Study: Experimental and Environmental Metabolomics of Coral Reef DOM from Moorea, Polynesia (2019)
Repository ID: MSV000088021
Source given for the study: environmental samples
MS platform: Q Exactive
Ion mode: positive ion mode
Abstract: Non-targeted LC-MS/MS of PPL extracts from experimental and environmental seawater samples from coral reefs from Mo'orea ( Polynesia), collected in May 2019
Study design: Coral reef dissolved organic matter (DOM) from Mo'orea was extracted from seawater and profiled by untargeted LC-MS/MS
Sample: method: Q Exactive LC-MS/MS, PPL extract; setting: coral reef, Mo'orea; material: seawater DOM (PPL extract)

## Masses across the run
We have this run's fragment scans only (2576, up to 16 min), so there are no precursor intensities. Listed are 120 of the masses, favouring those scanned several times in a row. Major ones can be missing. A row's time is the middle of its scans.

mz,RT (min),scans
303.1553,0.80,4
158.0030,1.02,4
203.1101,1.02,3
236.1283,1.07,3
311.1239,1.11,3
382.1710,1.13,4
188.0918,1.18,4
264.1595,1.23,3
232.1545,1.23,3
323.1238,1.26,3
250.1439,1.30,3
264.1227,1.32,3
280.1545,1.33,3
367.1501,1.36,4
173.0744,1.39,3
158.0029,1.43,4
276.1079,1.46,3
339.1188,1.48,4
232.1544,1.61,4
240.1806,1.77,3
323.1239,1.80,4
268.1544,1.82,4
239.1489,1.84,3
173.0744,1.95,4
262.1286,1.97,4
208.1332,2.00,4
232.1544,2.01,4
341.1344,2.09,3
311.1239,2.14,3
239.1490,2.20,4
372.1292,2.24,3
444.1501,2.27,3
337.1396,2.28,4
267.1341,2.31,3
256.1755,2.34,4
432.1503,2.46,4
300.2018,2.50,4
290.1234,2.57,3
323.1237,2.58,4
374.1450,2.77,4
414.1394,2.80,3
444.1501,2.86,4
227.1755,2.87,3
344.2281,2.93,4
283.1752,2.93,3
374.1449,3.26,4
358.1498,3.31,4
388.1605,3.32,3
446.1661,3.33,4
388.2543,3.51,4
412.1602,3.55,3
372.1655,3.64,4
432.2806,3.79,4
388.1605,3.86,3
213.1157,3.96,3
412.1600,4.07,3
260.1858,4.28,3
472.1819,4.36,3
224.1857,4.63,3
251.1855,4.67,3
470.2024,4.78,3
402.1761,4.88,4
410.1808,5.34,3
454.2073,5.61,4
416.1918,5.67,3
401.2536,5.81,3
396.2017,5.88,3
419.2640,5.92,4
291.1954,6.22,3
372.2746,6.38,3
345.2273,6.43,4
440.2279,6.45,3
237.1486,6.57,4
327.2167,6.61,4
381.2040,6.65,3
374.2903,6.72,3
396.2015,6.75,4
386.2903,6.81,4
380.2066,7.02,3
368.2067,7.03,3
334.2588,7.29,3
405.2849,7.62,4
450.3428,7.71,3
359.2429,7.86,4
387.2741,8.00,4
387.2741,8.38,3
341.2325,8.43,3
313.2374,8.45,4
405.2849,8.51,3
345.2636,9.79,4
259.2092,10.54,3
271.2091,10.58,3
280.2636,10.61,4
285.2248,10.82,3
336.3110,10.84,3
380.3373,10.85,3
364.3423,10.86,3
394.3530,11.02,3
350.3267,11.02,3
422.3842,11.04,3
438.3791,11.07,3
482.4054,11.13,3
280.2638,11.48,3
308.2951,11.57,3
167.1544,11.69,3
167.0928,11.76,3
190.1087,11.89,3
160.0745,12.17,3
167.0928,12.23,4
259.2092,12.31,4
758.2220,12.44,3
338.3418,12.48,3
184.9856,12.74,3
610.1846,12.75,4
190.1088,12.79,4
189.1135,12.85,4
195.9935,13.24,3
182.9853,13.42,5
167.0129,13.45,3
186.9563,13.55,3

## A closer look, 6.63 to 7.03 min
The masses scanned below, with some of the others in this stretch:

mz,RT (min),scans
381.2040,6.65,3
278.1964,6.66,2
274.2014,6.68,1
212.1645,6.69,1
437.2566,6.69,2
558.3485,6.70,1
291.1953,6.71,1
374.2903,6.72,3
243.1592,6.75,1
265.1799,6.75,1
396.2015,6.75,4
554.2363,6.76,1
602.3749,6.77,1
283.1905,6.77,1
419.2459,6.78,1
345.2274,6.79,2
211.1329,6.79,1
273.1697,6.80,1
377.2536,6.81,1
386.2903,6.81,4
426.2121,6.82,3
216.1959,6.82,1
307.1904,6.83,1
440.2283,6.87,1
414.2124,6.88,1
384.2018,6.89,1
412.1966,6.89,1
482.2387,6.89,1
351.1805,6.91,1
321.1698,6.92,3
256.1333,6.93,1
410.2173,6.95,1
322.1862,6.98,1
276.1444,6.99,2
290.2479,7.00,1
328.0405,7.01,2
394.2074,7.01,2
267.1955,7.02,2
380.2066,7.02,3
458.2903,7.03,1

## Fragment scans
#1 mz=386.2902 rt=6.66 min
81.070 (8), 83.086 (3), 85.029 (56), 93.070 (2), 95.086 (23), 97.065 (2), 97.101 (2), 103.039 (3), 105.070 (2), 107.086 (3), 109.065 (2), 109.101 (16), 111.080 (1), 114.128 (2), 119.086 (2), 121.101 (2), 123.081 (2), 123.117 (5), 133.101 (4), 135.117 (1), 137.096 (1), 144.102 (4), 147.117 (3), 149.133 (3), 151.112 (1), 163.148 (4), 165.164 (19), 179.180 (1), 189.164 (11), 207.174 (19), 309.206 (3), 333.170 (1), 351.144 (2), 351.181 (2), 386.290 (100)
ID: CAR 14:1;O, C21H39NO5, [M+H]+; acylcarnitine by its class-specific fragments.
Peak formulas, by exact mass:
81.070: C6H9+
83.086: C6H11+
85.029: C4H5O2+
93.070: C7H9+
95.086: C7H11+
97.101: C7H13+
103.039: C4H7O3+
107.086: C8H11+
109.101: C8H13+
123.081: C8H11O+
123.117: C9H15+
133.101: C10H13+
144.102: C7H14NO2+
147.117: C11H15+
149.133: C11H17+
163.148: C12H19+
165.164: C12H21+
189.164: C14H21+
207.174: C14H23O+
309.206: C18H29O4+
386.290: C21H40NO5+ (precursor)

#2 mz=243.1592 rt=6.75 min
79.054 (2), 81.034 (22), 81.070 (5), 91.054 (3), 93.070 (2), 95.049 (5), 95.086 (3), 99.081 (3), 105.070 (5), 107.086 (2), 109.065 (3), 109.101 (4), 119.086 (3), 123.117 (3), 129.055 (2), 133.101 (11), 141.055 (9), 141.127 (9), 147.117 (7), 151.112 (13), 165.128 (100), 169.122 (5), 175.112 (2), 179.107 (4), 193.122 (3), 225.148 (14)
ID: The ion is C13H23O4+. (p = 1.00).
Peak formulas, by exact mass:
81.034: C5H5O+
81.070: C6H9+
95.049: C6H7O+
105.070: C8H9+
133.101: C10H13+
141.055: C7H9O3+
141.127: C9H17O+
147.117: C11H15+
151.112: C10H15O+
165.128: C11H17O+
169.122: C10H17O2+
225.148: C13H21O3+

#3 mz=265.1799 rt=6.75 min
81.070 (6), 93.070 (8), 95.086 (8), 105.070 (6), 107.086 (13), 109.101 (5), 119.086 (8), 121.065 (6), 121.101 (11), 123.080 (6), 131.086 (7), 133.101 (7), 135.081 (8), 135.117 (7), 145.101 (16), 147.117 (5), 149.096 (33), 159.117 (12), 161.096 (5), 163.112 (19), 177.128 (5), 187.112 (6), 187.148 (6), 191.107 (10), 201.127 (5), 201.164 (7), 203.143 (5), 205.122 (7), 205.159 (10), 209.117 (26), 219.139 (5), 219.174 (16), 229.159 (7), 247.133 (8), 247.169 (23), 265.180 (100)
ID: The ion is C16H25O3+. (p = 1.00).
Peak formulas, by exact mass:
81.070: C6H9+
93.070: C7H9+
95.086: C7H11+
105.070: C8H9+
107.086: C8H11+
109.101: C8H13+
119.086: C9H11+
121.065: C8H9O+
121.101: C9H13+
123.080: C8H11O+
131.086: C10H11+
133.101: C10H13+
135.081: C9H11O+
135.117: C10H15+
145.101: C11H13+
147.117: C11H15+
149.096: C10H13O+
159.117: C12H15+
161.096: C11H13O+
163.112: C11H15O+
177.128: C12H17O+
187.112: C13H15O+
187.148: C14H19+
191.107: C12H15O2+
201.127: C14H17O+
201.164: C15H21+
203.143: C14H19O+
205.122: C13H17O2+
205.159: C14H21O+
209.117: C12H17O3+
219.174: C15H23O+
229.159: C16H21O+
247.169: C16H23O2+
265.180: C16H25O3+ (precursor)

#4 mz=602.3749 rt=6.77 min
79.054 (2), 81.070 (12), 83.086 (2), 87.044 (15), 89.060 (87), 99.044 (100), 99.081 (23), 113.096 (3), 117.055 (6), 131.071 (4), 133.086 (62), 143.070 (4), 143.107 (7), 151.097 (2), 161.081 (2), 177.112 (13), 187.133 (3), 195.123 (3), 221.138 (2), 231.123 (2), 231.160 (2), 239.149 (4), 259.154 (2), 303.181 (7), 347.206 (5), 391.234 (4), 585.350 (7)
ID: Likely formula C27H52O13 ([M+NH4]+, ion C27H56NO13+). (p = 1.00).
Peak formulas, by exact mass:
81.070: C6H9+
87.044: C4H7O2+
89.060: C4H9O2+
99.044: C5H7O2+
99.081: C6H11O+
117.055: C5H9O3+
133.086: C6H13O3+
143.107: C8H15O2+
177.112: C8H17O4+
303.181: C15H27O6+
585.350: C27H53O13+

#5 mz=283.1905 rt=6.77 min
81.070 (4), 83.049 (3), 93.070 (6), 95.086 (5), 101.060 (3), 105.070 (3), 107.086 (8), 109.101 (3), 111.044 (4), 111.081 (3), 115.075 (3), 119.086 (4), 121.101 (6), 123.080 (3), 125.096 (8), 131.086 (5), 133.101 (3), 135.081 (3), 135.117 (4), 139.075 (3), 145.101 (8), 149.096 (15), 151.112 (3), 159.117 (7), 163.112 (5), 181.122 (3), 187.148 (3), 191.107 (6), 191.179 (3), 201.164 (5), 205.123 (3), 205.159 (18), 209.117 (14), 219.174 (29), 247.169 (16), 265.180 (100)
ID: Likely formula C16H26O4 ([M+H]+, ion C16H27O4+). (p = 0.97).
Peak formulas, by exact mass:
93.070: C7H9+
95.086: C7H11+
107.086: C8H11+
111.044: C6H7O2+
121.101: C9H13+
125.096: C8H13O+
131.086: C10H11+
145.101: C11H13+
149.096: C10H13O+
163.112: C11H15O+
201.164: C15H21+
205.159: C14H21O+
209.117: C12H17O3+
219.174: C15H23O+
247.169: C16H23O2+
265.180: C16H25O3+

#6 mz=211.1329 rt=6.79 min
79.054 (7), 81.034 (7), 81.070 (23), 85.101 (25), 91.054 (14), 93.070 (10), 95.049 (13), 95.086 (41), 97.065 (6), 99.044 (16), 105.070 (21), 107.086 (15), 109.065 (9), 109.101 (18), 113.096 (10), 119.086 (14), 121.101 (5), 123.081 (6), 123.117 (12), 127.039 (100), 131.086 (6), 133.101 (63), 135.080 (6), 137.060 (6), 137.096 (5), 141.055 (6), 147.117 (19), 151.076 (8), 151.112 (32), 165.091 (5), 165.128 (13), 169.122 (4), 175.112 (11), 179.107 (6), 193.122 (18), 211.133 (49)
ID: The ion is C12H19O3+. (p = 1.00).
Peak formulas, by exact mass:
79.054: C6H7+
81.034: C5H5O+
81.070: C6H9+
85.101: C6H13+
91.054: C7H7+
93.070: C7H9+
95.049: C6H7O+
95.086: C7H11+
97.065: C6H9O+
99.044: C5H7O2+
105.070: C8H9+
107.086: C8H11+
109.065: C7H9O+
109.101: C8H13+
113.096: C7H13O+
119.086: C9H11+
121.101: C9H13+
123.081: C8H11O+
123.117: C9H15+
127.039: C6H7O3+
131.086: C10H11+
133.101: C10H13+
135.080: C9H11O+
137.060: C8H9O2+
137.096: C9H13O+
141.055: C7H9O3+
147.117: C11H15+
151.076: C9H11O2+
151.112: C10H15O+
165.091: C10H13O2+
165.128: C11H17O+
175.112: C12H15O+
179.107: C11H15O2+
193.122: C12H17O2+
211.133: C12H19O3+ (precursor)

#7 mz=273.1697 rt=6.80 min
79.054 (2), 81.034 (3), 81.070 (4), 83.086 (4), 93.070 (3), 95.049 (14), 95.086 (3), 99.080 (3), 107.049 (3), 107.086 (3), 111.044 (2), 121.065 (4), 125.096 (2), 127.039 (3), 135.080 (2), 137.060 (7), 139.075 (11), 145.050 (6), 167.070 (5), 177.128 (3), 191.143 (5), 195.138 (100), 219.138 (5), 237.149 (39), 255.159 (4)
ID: Likely formula C14H24O5 ([M+H]+, ion C14H25O5+). (p = 0.86).
Peak formulas, by exact mass:
95.049: C6H7O+
121.065: C8H9O+
137.060: C8H9O2+
139.075: C8H11O2+
145.050: C6H9O4+
191.143: C13H19O+
195.138: C12H19O2+
219.138: C14H19O2+
237.149: C14H21O3+
255.159: C14H23O4+

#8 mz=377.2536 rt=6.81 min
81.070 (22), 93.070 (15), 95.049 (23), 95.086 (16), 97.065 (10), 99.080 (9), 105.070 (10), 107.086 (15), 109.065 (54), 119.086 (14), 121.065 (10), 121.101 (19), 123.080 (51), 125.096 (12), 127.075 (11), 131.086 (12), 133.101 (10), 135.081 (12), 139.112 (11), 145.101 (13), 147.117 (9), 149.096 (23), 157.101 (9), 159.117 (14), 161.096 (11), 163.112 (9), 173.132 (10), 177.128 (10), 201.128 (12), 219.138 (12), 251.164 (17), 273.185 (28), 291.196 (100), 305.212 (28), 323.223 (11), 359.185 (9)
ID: Likely formula C19H36O7 ([M+H]+, ion C19H37O7+). (p = 0.99). Likely class: Fatty Acyls.
Peak formulas, by exact mass:
81.070: C6H9+
93.070: C7H9+
95.049: C6H7O+
95.086: C7H11+
97.065: C6H9O+
99.080: C6H11O+
105.070: C8H9+
107.086: C8H11+
109.065: C7H9O+
119.086: C9H11+
121.065: C8H9O+
121.101: C9H13+
123.080: C8H11O+
125.096: C8H13O+
127.075: C7H11O2+
131.086: C10H11+
133.101: C10H13+
135.081: C9H11O+
139.112: C9H15O+
145.101: C11H13+
147.117: C11H15+
149.096: C10H13O+
157.101: C12H13+
159.117: C12H15+
161.096: C11H13O+
163.112: C11H15O+
173.132: C13H17+
177.128: C12H17O+
201.128: C14H17O+
273.185: C18H25O2+
291.196: C18H27O3+
305.212: C19H29O3+

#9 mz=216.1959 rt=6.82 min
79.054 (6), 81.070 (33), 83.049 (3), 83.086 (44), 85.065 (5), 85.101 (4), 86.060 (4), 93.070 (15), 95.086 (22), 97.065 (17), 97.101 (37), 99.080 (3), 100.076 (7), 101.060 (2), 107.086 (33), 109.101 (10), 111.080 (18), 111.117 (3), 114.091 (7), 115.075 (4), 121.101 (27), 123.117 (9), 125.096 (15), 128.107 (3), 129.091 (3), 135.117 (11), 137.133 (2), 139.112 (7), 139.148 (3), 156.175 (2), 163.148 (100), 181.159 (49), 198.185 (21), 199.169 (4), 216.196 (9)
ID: The ion is C12H26NO2+. (p = 1.00).
Peak formulas, by exact mass:
79.054: C6H7+
81.070: C6H9+
83.086: C6H11+
85.065: C5H9O+
86.060: C4H8NO+
93.070: C7H9+
95.086: C7H11+
97.065: C6H9O+
97.101: C7H13+
100.076: C5H10NO+
107.086: C8H11+
109.101: C8H13+
111.080: C7H11O+
114.091: C6H12NO+
121.101: C9H13+
123.117: C9H15+
135.117: C10H15+
139.112: C9H15O+
163.148: C12H19+
181.159: C12H21O+
198.185: C12H24NO+
199.169: C12H23O2+
216.196: C12H26NO2+ (precursor)

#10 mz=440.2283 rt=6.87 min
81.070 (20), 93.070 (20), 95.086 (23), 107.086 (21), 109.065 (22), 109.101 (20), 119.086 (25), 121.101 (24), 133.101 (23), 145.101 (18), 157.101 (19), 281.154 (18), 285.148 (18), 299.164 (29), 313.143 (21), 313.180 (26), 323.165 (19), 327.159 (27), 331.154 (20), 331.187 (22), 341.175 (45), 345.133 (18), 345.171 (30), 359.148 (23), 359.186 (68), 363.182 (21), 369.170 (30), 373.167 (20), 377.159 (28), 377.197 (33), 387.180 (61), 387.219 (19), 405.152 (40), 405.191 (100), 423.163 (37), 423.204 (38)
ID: Likely formula C22H30O8 ([M+NH4]+, ion C22H34NO8+). (p = 0.98).
Peak formulas, by exact mass:
81.070: C6H9+
93.070: C7H9+
95.086: C7H11+
107.086: C8H11+
109.065: C7H9O+
109.101: C8H13+
119.086: C9H11+
121.101: C9H13+
133.101: C10H13+
145.101: C11H13+
157.101: C12H13+
281.154: C19H21O2+
299.164: C19H23O3+
313.143: C19H21O4+
313.180: C20H25O3+
323.165: C21H23O3+
327.159: C20H23O4+
331.154: C19H23O5+
341.175: C21H25O4+
345.133: C19H21O6+
345.171: C20H25O5+
359.186: C21H27O5+
369.170: C22H25O5+
377.159: C20H25O7+
377.197: C21H29O6+
387.180: C22H27O6+
405.191: C22H29O7+

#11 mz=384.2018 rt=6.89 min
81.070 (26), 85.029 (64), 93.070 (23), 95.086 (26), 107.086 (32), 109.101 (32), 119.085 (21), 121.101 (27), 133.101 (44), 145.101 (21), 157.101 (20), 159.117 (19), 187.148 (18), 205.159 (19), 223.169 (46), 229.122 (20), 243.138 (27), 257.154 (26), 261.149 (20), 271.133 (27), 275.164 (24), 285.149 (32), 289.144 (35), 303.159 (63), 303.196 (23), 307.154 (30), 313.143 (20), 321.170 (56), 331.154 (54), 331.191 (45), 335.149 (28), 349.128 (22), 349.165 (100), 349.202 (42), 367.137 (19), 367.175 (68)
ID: Likely formula C19H26O7 ([M+NH4]+, ion C19H30NO7+). (p = 0.97).
Peak formulas, by exact mass:
81.070: C6H9+
85.029: C4H5O2+
93.070: C7H9+
95.086: C7H11+
107.086: C8H11+
109.101: C8H13+
119.085: C9H11+
121.101: C9H13+
133.101: C10H13+
145.101: C11H13+
157.101: C12H13+
159.117: C12H15+
187.148: C14H19+
205.159: C14H21O+
223.169: C14H23O2+
243.138: C16H19O2+
257.154: C17H21O2+
261.149: C16H21O3+
271.133: C17H19O3+
275.164: C17H23O3+
285.149: C18H21O3+
289.144: C17H21O4+
303.159: C18H23O4+
307.154: C17H23O5+
313.143: C19H21O4+
321.170: C18H25O5+
331.154: C19H23O5+
335.149: C18H23O6+
349.165: C19H25O6+
367.175: C19H27O7+

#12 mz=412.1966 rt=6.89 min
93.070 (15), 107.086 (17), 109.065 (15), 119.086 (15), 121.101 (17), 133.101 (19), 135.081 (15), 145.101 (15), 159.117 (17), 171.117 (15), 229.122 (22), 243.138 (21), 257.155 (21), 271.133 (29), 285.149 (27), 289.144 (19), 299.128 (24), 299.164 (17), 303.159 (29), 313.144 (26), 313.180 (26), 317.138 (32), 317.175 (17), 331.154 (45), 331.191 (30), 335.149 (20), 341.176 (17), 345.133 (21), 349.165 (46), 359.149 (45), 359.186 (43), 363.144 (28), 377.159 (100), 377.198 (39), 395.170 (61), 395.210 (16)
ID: Likely formula C20H26O8 ([M+NH4]+, ion C20H30NO8+). (p = 0.99).
Peak formulas, by exact mass:
93.070: C7H9+
107.086: C8H11+
109.065: C7H9O+
119.086: C9H11+
121.101: C9H13+
133.101: C10H13+
135.081: C9H11O+
145.101: C11H13+
159.117: C12H15+
171.117: C13H15+
229.122: C15H17O2+
243.138: C16H19O2+
257.155: C17H21O2+
271.133: C17H19O3+
285.149: C18H21O3+
289.144: C17H21O4+
299.128: C18H19O4+
299.164: C19H23O3+
303.159: C18H23O4+
313.144: C19H21O4+
317.138: C18H21O5+
317.175: C19H25O4+
331.154: C19H23O5+
335.149: C18H23O6+
345.133: C19H21O6+
349.165: C19H25O6+
359.149: C20H23O6+
363.144: C19H23O7+
377.159: C20H25O7+
395.170: C20H27O8+

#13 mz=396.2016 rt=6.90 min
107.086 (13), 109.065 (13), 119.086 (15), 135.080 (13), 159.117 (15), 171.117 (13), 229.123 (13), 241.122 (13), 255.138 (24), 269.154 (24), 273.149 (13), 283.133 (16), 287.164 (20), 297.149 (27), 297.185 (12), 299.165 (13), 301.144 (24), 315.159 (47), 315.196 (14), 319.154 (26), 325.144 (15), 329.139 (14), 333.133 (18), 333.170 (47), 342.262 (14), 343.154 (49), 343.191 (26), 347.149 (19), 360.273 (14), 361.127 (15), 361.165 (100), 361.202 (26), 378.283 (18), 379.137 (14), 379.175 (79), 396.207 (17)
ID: Likely formula C20H26O7 ([M+NH4]+, ion C20H30NO7+). (p = 0.96).
Peak formulas, by exact mass:
107.086: C8H11+
109.065: C7H9O+
119.086: C9H11+
135.080: C9H11O+
159.117: C12H15+
171.117: C13H15+
229.123: C15H17O2+
255.138: C17H19O2+
269.154: C18H21O2+
273.149: C17H21O3+
283.133: C18H19O3+
287.164: C18H23O3+
297.149: C19H21O3+
299.165: C19H23O3+
301.144: C18H21O4+
315.159: C19H23O4+
319.154: C18H23O5+
325.144: C20H21O4+
329.139: C19H21O5+
333.133: C18H21O6+
333.170: C19H25O5+
343.154: C20H23O5+
347.149: C19H23O6+
361.165: C20H25O6+
379.175: C20H27O7+

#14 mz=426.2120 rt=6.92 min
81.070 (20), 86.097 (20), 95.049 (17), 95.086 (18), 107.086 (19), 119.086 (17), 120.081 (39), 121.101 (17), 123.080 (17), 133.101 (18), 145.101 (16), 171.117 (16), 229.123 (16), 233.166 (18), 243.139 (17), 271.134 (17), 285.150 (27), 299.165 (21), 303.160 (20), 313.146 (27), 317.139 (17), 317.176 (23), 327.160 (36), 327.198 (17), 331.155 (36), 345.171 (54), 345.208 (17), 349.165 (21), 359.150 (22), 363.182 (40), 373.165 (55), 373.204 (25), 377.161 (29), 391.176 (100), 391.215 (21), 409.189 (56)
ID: The ion is C21H32NO8+. (p = 1.00).
Peak formulas, by exact mass:
81.070: C6H9+
95.049: C6H7O+
95.086: C7H11+
107.086: C8H11+
119.086: C9H11+
121.101: C9H13+
123.080: C8H11O+
133.101: C10H13+
145.101: C11H13+
171.117: C13H15+
229.123: C15H17O2+
243.139: C16H19O2+
285.150: C18H21O3+
299.165: C19H23O3+
303.160: C18H23O4+
317.139: C18H21O5+
327.160: C20H23O4+
331.155: C19H23O5+
345.171: C20H25O5+
349.165: C19H25O6+
373.165: C21H25O6+
377.161: C20H25O7+
391.176: C21H27O7+

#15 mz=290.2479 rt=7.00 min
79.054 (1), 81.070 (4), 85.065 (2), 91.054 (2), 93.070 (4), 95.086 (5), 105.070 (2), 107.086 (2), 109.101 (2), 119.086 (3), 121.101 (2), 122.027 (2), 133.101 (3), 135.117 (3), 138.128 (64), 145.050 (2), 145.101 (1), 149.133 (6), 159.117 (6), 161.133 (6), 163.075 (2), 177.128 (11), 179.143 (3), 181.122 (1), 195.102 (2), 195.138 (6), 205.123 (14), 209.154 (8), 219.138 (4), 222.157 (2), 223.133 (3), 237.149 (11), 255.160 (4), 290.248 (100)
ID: The ion is C19H32NO+. (p = 0.90).
Peak formulas, by exact mass:
81.070: C6H9+
93.070: C7H9+
95.086: C7H11+
119.086: C9H11+
133.101: C10H13+
135.117: C10H15+
138.128: C9H16N+
149.133: C11H17+
159.117: C12H15+
161.133: C12H17+
177.128: C12H17O+
179.143: C12H19O+
290.248: C19H32NO+ (precursor)

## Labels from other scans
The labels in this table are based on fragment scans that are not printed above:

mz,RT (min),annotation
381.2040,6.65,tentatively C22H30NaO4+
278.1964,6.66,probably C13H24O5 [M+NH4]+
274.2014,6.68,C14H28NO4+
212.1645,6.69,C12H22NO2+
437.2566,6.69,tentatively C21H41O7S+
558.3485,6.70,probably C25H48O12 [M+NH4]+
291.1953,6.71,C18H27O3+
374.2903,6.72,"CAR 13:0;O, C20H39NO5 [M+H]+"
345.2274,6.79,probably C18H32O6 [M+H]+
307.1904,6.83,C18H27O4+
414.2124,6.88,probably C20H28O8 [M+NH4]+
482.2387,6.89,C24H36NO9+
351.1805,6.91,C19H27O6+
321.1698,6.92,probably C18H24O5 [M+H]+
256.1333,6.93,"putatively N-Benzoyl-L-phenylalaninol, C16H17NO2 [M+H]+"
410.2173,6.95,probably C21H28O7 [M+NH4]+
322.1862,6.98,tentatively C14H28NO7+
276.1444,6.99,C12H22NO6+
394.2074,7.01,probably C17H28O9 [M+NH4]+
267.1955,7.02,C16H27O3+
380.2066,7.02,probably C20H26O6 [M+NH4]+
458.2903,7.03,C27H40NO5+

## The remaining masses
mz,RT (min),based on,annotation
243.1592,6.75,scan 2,C13H23O4+
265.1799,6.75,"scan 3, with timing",probably [M+H-H2O]+ of the molecule that gives 283.1905 (C16H26O4)
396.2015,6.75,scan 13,probably C20H26O7 [M+NH4]+
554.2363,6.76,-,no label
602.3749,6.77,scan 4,probably C27H52O13 [M+NH4]+
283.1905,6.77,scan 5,probably C16H26O4 [M+H]+
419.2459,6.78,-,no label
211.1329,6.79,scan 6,C12H19O3+
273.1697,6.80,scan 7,probably C14H24O5 [M+H]+
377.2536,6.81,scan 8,probably C19H36O7 [M+H]+
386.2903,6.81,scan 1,"CAR 14:1;O, C21H39NO5 [M+H]+"
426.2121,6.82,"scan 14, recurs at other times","C21H32NO8+ (perhaps background, or a peak's tail)"
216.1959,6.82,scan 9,C12H26NO2+
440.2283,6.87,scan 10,probably C22H30O8 [M+NH4]+
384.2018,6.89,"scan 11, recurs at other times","probably C19H26O7 [M+NH4]+ (perhaps background, or a peak's tail)"
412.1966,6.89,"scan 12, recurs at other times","probably C20H26O8 [M+NH4]+ (perhaps background, or a peak's tail)"
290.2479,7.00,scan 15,C19H32NO+
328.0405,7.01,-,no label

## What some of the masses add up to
- At 6.77 min, 2 masses probably come from one molecule, C16H26O4: 283.1905 [M+H]+ and 265.1799 [M+H-H2O]+.